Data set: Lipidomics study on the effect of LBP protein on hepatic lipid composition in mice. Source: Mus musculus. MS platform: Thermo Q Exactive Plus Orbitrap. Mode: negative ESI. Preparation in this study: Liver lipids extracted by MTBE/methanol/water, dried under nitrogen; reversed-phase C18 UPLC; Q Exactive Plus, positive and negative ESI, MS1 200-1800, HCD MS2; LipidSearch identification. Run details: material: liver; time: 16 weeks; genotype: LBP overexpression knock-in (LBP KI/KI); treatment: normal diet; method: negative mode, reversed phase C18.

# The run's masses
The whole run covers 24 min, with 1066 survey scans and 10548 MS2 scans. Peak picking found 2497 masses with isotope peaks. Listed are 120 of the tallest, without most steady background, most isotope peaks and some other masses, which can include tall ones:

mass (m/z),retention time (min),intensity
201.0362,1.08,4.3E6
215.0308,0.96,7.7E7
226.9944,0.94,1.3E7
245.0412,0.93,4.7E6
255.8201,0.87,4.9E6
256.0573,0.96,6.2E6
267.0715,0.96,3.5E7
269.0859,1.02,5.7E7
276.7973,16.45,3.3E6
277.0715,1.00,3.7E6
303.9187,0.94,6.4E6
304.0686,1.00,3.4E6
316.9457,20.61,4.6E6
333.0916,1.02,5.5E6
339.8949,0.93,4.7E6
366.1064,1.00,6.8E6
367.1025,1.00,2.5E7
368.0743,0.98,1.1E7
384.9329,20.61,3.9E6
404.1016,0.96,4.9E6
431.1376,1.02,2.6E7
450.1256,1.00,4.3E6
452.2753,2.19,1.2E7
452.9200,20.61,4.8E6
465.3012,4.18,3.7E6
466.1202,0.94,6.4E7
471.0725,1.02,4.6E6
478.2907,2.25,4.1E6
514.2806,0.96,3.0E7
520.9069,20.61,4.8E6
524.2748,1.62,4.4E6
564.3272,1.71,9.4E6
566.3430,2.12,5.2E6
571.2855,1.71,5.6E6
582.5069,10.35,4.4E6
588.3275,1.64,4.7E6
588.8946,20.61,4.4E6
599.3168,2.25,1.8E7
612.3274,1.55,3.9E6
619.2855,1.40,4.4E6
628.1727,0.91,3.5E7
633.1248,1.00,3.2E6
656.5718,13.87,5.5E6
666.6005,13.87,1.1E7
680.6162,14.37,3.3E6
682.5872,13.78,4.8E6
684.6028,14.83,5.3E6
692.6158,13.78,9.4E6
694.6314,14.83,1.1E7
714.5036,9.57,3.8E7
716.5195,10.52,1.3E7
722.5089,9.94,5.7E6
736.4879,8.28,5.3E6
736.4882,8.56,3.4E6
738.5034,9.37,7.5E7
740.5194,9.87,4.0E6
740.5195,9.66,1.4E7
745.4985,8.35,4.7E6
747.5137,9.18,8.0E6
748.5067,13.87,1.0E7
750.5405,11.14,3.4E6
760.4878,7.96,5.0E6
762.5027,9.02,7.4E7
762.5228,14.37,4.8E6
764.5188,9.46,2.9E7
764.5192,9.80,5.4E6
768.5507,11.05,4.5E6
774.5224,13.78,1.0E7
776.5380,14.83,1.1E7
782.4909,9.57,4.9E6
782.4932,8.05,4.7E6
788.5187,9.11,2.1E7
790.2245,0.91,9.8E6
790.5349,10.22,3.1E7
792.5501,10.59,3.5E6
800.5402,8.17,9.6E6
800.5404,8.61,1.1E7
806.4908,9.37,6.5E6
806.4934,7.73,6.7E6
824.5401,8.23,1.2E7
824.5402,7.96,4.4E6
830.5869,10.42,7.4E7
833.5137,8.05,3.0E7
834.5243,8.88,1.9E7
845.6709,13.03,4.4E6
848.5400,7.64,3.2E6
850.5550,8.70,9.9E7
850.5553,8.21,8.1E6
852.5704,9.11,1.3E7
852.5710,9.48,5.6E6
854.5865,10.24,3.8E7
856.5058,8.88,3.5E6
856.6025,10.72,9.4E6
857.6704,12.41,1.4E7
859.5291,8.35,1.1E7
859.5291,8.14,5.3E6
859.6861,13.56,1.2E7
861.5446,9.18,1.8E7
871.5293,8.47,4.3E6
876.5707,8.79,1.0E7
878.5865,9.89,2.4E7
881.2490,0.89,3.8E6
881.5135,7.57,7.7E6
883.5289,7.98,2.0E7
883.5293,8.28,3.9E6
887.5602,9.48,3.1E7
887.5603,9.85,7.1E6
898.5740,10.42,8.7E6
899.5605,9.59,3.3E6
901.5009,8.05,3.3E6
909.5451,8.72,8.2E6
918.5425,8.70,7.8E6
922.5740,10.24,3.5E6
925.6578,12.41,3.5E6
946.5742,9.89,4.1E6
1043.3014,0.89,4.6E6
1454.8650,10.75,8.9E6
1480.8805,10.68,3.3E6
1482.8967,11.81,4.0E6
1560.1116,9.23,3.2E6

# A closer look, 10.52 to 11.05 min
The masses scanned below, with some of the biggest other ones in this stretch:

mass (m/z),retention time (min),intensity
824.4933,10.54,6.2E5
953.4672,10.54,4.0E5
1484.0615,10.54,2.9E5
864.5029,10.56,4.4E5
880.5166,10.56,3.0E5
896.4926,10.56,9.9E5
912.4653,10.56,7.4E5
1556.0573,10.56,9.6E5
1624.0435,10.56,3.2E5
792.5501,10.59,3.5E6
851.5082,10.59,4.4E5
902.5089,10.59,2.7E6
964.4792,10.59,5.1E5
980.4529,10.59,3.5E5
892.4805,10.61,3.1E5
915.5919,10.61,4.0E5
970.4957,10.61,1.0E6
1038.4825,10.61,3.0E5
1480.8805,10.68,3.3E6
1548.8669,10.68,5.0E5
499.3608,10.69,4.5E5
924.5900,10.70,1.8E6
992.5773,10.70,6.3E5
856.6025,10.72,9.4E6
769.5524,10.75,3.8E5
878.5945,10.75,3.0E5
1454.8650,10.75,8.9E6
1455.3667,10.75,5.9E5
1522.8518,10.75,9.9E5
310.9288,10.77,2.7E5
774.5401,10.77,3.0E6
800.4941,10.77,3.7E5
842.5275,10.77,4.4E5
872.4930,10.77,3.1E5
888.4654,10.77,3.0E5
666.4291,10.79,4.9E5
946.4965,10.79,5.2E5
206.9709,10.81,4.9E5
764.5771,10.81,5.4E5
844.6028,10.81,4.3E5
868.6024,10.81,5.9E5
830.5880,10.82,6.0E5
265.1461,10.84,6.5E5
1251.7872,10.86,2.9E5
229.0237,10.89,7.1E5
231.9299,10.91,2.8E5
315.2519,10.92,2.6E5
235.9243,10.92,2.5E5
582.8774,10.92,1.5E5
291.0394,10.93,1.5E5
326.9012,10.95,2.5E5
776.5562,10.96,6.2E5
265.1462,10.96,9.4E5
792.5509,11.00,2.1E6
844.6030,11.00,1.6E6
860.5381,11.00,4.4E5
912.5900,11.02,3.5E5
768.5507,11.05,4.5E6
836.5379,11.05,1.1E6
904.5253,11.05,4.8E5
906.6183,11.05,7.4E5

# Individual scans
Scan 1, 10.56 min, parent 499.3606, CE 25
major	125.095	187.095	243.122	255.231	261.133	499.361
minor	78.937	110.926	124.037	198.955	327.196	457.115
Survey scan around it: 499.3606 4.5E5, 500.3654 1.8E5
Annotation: Ion formula C28H51O7-; adduct and structure open. Class: Glycerolipids.
Fragment ions:
499.361 precursor
261.133 C12H21O6-
255.231 C16H31O2-
243.122 C12H19O5-
187.095 C9H15O4-
125.095 C8H13O-

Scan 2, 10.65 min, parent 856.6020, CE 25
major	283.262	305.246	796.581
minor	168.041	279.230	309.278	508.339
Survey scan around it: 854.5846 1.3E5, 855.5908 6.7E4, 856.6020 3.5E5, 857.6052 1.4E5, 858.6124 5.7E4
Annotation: [M+HCOO]- of PC 18:0_20:3, C46H86NO8P (rule-based lipid annotation).
Fragment ions:
796.581 C45H83NO8P-
508.339 C25H51NO7P-
305.246 C20H33O2-
283.262 C18H35O2-
279.230 C18H31O2-

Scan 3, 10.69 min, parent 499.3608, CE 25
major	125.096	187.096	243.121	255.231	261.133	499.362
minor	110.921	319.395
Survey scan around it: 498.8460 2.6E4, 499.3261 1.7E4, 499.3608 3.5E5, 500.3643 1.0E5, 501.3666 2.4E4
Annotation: Ion formula C28H51O7-; adduct and structure open. Class: Glycerolipids.
Fragment ions:
499.362 precursor
261.133 C12H21O6-
255.231 C16H31O2-
243.121 C12H19O5-
187.096 C9H15O4-
125.096 C8H13O-

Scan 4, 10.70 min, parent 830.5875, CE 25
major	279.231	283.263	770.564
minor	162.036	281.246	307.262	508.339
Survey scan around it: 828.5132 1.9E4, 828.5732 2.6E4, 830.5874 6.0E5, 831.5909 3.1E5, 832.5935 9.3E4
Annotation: Fragments are those of a phosphatidylcholine. Mass fits PC 18:0_18:2, C44H84NO8P, as [M+HCOO]-.
Fragment ions:
770.564 C43H81NO8P-
283.263 C18H35O2-
281.246 C18H33O2-
279.231 C18H31O2-

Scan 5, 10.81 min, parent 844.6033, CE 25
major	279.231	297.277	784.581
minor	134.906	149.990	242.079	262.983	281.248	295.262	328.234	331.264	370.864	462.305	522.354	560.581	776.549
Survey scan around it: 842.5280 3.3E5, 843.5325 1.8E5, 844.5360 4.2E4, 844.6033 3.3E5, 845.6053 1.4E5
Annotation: PC 18:2_19:0, C45H86NO8P, [M+HCOO]-; phosphatidylcholine by its class-specific fragments.
Fragment ions:
784.581 C44H83NO8P-
522.354 C26H53NO7P-
297.277 C19H37O2-
295.262 C19H35O2-
279.231 C18H31O2-

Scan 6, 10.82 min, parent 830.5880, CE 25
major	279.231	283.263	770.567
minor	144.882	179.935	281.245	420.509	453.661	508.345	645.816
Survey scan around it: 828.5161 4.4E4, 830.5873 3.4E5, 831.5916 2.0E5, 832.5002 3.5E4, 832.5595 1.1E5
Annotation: [M+HCOO]- of PC 18:0_18:2, C44H84NO8P (rule-based lipid annotation).
Fragment ions:
283.263 C18H35O2-
279.231 C18H31O2-

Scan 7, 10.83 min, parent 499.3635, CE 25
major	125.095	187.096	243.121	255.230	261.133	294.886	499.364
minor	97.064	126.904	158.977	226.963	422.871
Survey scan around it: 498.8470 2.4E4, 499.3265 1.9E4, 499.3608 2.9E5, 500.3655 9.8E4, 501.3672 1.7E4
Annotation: Ion formula probably C28H51O7-.
Fragment ions:
499.364 precursor
261.133 C12H21O6-
255.230 C16H31O2-
243.121 C12H19O5-
187.096 C9H15O4-
125.095 C8H13O-

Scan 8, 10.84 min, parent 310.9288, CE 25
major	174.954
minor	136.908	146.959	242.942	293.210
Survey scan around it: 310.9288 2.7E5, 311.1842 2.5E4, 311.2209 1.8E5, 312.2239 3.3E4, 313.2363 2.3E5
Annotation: Likely inorganic or metal-containing ion.

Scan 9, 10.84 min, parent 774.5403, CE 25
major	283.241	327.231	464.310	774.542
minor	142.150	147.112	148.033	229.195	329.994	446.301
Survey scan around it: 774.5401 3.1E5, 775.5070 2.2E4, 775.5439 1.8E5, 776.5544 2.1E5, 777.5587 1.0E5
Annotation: Ion formula C45H77NO7P-; adduct and structure open. Class: Glycerophospholipids.
Fragment ions:
774.542 precursor
464.310 C23H47NO6P-
446.301 C23H45NO5P-
327.231 C22H31O2-
283.241 C21H31-
229.195 C17H25-

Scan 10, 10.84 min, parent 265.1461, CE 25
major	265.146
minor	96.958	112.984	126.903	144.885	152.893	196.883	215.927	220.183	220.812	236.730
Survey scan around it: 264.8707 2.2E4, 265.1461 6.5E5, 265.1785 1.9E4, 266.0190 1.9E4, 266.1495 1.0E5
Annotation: Likely inorganic or metal-containing ion.

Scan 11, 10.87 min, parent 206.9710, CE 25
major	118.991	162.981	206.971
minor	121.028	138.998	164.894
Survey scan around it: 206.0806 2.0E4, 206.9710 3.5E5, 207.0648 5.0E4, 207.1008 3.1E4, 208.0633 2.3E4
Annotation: Likely inorganic or metal-containing ion. A better scan would help confirm this.

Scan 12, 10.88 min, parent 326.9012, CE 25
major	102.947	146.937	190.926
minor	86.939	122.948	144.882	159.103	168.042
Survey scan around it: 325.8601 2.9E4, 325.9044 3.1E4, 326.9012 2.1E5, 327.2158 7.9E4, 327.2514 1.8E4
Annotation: Likely inorganic or metal-containing ion.

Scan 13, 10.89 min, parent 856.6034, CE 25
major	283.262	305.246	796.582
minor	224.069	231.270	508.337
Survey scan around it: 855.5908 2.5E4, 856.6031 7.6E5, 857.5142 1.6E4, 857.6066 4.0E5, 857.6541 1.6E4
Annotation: PC 18:0_20:3, C46H86NO8P, [M+HCOO]-; phosphatidylcholine by its class-specific fragments.
Fragment ions:
796.582 C45H83NO8P-
508.337 C25H51NO7P-
305.246 C20H33O2-
283.262 C18H35O2-

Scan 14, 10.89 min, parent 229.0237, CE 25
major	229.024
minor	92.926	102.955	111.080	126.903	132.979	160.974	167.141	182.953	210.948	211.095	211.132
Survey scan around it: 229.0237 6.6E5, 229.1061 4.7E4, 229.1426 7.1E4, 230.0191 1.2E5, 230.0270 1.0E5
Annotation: Likely inorganic or metal-containing ion.

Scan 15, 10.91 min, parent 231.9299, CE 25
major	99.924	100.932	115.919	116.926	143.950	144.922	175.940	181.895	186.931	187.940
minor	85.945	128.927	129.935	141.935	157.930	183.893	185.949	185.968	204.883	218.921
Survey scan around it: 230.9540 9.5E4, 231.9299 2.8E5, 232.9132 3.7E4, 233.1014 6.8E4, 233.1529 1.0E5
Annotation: Likely inorganic or metal-containing ion.

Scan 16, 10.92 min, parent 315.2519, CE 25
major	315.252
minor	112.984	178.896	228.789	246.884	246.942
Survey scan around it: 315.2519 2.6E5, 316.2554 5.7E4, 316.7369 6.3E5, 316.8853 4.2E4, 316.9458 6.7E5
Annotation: Ion formula probably C18H35O4-. A better scan would help confirm this.

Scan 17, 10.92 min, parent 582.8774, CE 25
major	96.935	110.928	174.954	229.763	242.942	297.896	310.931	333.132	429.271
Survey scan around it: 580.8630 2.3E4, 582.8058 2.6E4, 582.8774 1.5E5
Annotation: Likely inorganic or metal-containing ion. A better scan would help confirm this.

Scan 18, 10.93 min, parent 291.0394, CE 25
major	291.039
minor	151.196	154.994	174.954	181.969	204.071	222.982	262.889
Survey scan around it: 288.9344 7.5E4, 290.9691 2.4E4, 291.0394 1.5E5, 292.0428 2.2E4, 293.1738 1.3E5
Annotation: Likely inorganic or metal-containing ion.

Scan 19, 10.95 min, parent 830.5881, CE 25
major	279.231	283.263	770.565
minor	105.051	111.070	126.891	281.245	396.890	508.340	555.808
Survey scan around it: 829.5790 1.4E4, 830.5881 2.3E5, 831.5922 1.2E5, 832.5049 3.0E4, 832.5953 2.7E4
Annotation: PC 18:0_18:2, C44H84NO8P, [M+HCOO]-; phosphatidylcholine by its class-specific fragments.
Fragment ions:
770.565 C43H81NO8P-
279.231 C18H31O2-

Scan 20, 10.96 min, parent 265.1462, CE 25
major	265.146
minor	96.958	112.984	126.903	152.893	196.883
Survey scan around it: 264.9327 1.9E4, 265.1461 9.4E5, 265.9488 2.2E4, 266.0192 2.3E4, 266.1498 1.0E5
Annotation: Likely inorganic or metal-containing ion.

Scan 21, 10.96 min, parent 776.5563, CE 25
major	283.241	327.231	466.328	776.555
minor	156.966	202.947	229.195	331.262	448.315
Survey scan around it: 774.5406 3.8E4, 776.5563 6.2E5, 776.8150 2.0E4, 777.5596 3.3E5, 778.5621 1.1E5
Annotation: Lipid PE O-40:6 (C45H80NO7P, [M-H]-), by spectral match.
Fragment ions:
776.555 precursor
448.315 C23H47NO5P-
331.262 C22H35O2-
327.231 C22H31O2-
283.241 C21H31-
229.195 C17H25-

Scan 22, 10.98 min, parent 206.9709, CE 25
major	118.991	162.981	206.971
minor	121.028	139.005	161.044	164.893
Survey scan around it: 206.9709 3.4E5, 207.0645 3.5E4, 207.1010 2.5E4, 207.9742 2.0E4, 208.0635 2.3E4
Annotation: Likely inorganic or metal-containing ion. A better scan would help confirm this.

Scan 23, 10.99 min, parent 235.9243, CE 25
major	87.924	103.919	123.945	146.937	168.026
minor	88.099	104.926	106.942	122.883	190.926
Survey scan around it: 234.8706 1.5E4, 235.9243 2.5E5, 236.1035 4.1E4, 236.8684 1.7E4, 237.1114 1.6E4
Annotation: Likely inorganic or metal-containing ion.

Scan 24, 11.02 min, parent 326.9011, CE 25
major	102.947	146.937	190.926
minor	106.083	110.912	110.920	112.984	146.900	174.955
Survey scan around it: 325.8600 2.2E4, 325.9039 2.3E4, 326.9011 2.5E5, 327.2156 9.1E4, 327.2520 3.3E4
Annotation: Likely inorganic or metal-containing ion.

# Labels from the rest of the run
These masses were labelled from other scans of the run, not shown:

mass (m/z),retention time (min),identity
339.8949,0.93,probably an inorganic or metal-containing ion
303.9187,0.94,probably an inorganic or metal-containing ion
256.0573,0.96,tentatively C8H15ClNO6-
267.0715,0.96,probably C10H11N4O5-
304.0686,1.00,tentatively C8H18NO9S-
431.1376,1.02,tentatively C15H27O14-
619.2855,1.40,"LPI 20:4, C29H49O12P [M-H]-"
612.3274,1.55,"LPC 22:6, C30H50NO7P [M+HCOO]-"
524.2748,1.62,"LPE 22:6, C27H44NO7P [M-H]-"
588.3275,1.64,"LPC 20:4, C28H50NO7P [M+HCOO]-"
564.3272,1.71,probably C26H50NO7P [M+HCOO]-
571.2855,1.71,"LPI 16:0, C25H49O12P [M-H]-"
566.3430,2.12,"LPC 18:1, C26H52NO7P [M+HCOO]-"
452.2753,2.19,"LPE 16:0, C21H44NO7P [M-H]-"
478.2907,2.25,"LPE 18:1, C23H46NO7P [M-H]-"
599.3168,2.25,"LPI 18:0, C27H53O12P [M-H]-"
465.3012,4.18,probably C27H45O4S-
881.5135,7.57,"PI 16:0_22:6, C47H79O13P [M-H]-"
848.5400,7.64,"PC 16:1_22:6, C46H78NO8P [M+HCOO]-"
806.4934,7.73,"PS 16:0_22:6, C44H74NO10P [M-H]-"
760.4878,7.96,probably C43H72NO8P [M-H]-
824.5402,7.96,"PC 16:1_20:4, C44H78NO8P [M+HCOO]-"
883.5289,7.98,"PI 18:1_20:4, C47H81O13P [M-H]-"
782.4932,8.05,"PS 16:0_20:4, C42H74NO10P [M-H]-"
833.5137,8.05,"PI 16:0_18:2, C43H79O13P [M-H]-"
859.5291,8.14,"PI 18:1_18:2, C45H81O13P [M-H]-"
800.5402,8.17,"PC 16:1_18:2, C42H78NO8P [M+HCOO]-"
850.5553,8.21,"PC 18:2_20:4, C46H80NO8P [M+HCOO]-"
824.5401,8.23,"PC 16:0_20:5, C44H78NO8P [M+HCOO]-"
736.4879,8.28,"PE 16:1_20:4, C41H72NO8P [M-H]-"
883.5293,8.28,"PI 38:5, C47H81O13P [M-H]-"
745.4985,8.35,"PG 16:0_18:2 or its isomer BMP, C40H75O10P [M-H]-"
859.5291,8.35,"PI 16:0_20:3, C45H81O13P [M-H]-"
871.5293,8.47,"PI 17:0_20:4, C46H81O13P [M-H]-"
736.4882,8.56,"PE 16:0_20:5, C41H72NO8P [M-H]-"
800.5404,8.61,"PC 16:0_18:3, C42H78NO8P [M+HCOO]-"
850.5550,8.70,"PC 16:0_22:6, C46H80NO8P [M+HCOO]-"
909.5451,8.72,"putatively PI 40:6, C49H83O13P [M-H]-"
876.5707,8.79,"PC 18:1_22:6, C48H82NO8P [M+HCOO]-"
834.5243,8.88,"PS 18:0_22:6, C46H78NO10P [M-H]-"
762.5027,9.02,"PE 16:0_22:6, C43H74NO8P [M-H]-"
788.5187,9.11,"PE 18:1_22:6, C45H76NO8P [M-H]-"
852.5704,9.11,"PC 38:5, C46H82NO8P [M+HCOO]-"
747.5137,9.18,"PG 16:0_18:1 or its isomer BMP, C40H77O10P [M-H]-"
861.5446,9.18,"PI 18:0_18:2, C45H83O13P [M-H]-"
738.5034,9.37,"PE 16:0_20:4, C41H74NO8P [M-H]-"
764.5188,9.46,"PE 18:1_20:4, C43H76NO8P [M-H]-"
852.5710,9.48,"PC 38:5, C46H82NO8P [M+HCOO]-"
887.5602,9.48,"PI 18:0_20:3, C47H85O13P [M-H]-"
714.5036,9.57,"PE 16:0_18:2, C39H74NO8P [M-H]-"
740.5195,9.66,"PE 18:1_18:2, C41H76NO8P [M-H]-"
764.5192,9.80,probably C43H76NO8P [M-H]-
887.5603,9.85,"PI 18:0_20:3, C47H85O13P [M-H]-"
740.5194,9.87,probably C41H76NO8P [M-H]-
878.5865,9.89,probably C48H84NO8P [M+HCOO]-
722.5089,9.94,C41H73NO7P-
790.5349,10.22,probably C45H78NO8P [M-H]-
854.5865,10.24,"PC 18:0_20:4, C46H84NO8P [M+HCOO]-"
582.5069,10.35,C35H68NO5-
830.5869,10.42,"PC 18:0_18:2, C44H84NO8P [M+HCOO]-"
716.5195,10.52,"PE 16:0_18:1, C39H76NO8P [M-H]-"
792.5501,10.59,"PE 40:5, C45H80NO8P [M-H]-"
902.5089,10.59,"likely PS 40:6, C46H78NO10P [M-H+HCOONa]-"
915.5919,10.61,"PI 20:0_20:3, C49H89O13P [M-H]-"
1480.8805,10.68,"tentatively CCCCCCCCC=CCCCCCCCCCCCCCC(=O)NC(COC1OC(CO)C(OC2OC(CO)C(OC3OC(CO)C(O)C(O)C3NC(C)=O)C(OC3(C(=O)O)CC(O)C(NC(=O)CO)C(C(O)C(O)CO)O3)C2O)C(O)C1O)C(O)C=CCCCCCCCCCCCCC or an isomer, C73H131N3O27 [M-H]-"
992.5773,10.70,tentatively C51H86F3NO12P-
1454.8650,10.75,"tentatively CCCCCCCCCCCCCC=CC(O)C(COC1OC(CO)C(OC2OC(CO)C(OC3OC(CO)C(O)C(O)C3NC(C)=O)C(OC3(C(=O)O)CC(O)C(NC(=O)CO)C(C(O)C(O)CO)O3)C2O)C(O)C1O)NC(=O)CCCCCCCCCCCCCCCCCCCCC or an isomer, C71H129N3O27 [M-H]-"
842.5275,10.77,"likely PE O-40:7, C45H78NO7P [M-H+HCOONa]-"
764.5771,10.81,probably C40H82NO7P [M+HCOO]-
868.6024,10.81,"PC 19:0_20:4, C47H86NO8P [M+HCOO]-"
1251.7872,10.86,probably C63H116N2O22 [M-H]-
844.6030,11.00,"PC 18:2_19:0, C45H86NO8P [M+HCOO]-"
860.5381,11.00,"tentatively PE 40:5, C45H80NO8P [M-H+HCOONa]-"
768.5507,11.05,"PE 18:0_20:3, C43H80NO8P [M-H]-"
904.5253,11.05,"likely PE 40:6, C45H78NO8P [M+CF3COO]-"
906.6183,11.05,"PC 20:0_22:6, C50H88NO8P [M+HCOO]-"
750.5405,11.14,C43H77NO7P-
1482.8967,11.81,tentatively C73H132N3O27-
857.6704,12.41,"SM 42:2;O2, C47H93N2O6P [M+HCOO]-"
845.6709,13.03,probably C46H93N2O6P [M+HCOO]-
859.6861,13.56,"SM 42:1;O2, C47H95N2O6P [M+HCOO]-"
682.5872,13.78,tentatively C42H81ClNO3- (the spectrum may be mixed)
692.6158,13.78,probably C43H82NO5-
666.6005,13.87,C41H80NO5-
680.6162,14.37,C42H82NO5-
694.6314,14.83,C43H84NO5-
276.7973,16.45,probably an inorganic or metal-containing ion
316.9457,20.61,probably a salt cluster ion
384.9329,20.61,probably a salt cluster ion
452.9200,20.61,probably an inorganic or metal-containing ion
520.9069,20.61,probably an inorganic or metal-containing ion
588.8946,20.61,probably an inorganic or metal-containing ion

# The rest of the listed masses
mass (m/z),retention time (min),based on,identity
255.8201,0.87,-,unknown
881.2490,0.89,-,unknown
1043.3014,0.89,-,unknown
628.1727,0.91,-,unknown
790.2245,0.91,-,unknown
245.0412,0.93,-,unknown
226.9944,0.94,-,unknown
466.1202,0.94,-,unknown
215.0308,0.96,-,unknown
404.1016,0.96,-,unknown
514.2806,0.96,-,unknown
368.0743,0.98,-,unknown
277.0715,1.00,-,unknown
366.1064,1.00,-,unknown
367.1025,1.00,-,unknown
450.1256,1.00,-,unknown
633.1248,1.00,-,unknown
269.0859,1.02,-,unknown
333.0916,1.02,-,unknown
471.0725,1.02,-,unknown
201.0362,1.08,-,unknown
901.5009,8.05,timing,probably [M-H+HCOONa]- of the molecule that gives 833.5137 (PI 16:0_18:2)
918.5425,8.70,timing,probably [M+HCOO+HCOONa]- of the molecule that gives 850.5550 (PC 16:0_22:6)
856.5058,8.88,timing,probably [M+Na-2H]- of the molecule that gives 834.5243 (PS 18:0_22:6)
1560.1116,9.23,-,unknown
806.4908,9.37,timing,probably [M-H+HCOONa]- of the molecule that gives 738.5034 (PE 16:0_20:4)
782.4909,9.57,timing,probably [M-H+HCOONa]- of the molecule that gives 714.5036 (PE 16:0_18:2)
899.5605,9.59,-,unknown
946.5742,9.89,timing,probably [M+HCOO+HCOONa]- of the molecule that gives 878.5865 (C48H84NO8P)
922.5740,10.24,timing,probably [M+HCOO+HCOONa]- of the molecule that gives 854.5865 (PC 18:0_20:4)
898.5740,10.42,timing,probably [M+HCOO+HCOONa]- of the molecule that gives 830.5869 (PC 18:0_18:2)
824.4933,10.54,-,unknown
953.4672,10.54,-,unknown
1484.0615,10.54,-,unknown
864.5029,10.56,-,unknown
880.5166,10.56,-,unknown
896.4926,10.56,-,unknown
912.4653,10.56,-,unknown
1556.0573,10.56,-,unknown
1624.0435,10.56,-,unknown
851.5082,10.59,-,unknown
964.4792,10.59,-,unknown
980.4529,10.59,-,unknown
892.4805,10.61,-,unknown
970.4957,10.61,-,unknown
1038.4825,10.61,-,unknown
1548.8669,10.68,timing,probably [M-H+HCOONa]- of the molecule that gives 1480.8805 (C73H131N3O27)
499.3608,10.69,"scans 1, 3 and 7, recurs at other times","C28H51O7- (perhaps background, or a peak's tail)"
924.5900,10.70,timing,probably [M+HCOO+HCOONa]- of the molecule that gives 856.6025 (PC 18:0_20:3)
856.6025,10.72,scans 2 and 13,"PC 18:0_20:3, C46H86NO8P [M+HCOO]-"
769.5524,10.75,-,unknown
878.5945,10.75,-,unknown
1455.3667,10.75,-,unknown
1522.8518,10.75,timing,probably [M-H+HCOONa]- of the molecule that gives 1454.8650 (C71H129N3O27)
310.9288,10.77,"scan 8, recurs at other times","probably an inorganic or metal-containing ion (perhaps background, or a peak's tail)"
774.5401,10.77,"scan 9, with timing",probably [M-H]- of the molecule that gives 842.5275 (likely PE O-40:7)
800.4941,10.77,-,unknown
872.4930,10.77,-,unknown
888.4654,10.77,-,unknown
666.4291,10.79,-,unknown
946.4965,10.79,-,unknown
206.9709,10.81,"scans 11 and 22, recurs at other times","probably an inorganic or metal-containing ion (perhaps background, or a peak's tail)"
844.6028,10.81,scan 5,"PC 18:2_19:0, C45H86NO8P [M+HCOO]-"
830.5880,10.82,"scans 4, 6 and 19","PC 18:0_18:2, C44H84NO8P [M+HCOO]-"
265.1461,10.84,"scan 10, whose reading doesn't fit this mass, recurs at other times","unknown (perhaps background, or a peak's tail)"
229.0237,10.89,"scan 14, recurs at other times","probably an inorganic or metal-containing ion (perhaps background, or a peak's tail)"
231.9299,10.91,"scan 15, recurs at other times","probably an inorganic or metal-containing ion (perhaps background, or a peak's tail)"
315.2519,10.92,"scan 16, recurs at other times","tentatively C18H35O4- (perhaps background, or a peak's tail)"
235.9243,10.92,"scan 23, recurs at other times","probably an inorganic or metal-containing ion (perhaps background, or a peak's tail)"
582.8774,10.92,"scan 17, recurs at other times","probably an inorganic or metal-containing ion (perhaps background, or a peak's tail)"
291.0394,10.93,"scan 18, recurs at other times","probably an inorganic or metal-containing ion (perhaps background, or a peak's tail)"
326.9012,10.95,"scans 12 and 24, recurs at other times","probably an inorganic or metal-containing ion (perhaps background, or a peak's tail)"
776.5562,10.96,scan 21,"putatively PE O-40:6, C45H80NO7P [M-H]-"
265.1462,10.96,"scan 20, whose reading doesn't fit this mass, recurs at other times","unknown (perhaps background, or a peak's tail)"
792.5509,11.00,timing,probably [M-H]- of the molecule that gives 860.5381 (tentatively PE 40:5)
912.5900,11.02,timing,probably [M+HCOO+HCOONa]- of the molecule that gives 844.6030 (PC 18:2_19:0)
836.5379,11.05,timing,probably [M-H+HCOONa]- of the molecule that gives 768.5507 (PE 18:0_20:3)
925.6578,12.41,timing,probably [M+HCOO+HCOONa]- of the molecule that gives 857.6704 (SM 42:2;O2)
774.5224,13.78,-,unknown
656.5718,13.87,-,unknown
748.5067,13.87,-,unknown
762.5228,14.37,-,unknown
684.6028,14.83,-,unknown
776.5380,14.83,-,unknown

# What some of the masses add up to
- At 8.05 min, 2 masses probably come from one molecule, PI 16:0_18:2 (C43H79O13P): 833.5137 [M-H]- and 901.5009 [M-H+HCOONa]-.
- At 8.70 min, 2 masses probably come from one molecule, PC 16:0_22:6 (C46H80NO8P): 850.5550 [M+HCOO]- and 918.5425 [M+HCOO+HCOONa]-.
- At 8.88 min, 2 masses probably come from one molecule, PS 18:0_22:6 (C46H78NO10P): 834.5243 [M-H]- and 856.5058 [M+Na-2H]-.
- At 9.37 min, 2 masses probably come from one molecule, PE 16:0_20:4 (C41H74NO8P): 738.5034 [M-H]- and 806.4908 [M-H+HCOONa]-.
- At 9.57 min, 2 masses probably come from one molecule, PE 16:0_18:2 (C39H74NO8P): 714.5036 [M-H]- and 782.4909 [M-H+HCOONa]-.
- At 9.89 min, 2 masses probably come from one molecule, C48H84NO8P: 878.5865 [M+HCOO]- and 946.5742 [M+HCOO+HCOONa]-.
- At 10.24 min, 2 masses probably come from one molecule, PC 18:0_20:4 (C46H84NO8P): 854.5865 [M+HCOO]- and 922.5740 [M+HCOO+HCOONa]-.
- At 10.42 min, 2 masses probably come from one molecule, PC 18:0_18:2 (C44H84NO8P): 830.5869 [M+HCOO]- and 898.5740 [M+HCOO+HCOONa]-.
- At 10.68 min, 2 masses probably come from one molecule, tentatively CCCCCCCCC=CCCCCCCCCCCCCCC(=O)NC(COC1OC(CO)C(OC2OC(CO)C(OC3OC(CO)C(O)C(O)C3NC(C)=O)C(OC3(C(=O)O)CC(O)C(NC(=O)CO)C(C(O)C(O)CO)O3)C2O)C(O)C1O)C(O)C=CCCCCCCCCCCCCC or an isomer (C73H131N3O27): 1480.8805 [M-H]- and 1548.8669 [M-H+HCOONa]-.
- At 10.72 min, 2 masses probably come from one molecule, PC 18:0_20:3 (C46H86NO8P): 856.6025 [M+HCOO]- and 924.5900 [M+HCOO+HCOONa]-.
- At 10.75 min, 2 masses probably come from one molecule, tentatively CCCCCCCCCCCCCC=CC(O)C(COC1OC(CO)C(OC2OC(CO)C(OC3OC(CO)C(O)C(O)C3NC(C)=O)C(OC3(C(=O)O)CC(O)C(NC(=O)CO)C(C(O)C(O)CO)O3)C2O)C(O)C1O)NC(=O)CCCCCCCCCCCCCCCCCCCCC or an isomer (C71H129N3O27): 1454.8650 [M-H]- and 1522.8518 [M-H+HCOONa]-.
- At 10.77 min, 2 masses probably come from one molecule, likely PE O-40:7 (C45H78NO7P): 842.5275 [M-H+HCOONa]- and 774.5401 [M-H]-.
- At 11.00 min, 2 masses probably come from one molecule, PC 18:2_19:0 (C45H86NO8P): 844.6030 [M+HCOO]- and 912.5900 [M+HCOO+HCOONa]-.
- At 11.00 min, 2 masses probably come from one molecule, tentatively PE 40:5 (C45H80NO8P): 860.5381 [M-H+HCOONa]- and 792.5509 [M-H]-.
- At 11.05 min, 2 masses probably come from one molecule, PE 18:0_20:3 (C43H80NO8P): 768.5507 [M-H]- and 836.5379 [M-H+HCOONa]-.
- At 12.41 min, 2 masses probably come from one molecule, SM 42:2;O2 (C47H93N2O6P): 857.6704 [M+HCOO]- and 925.6578 [M+HCOO+HCOONa]-.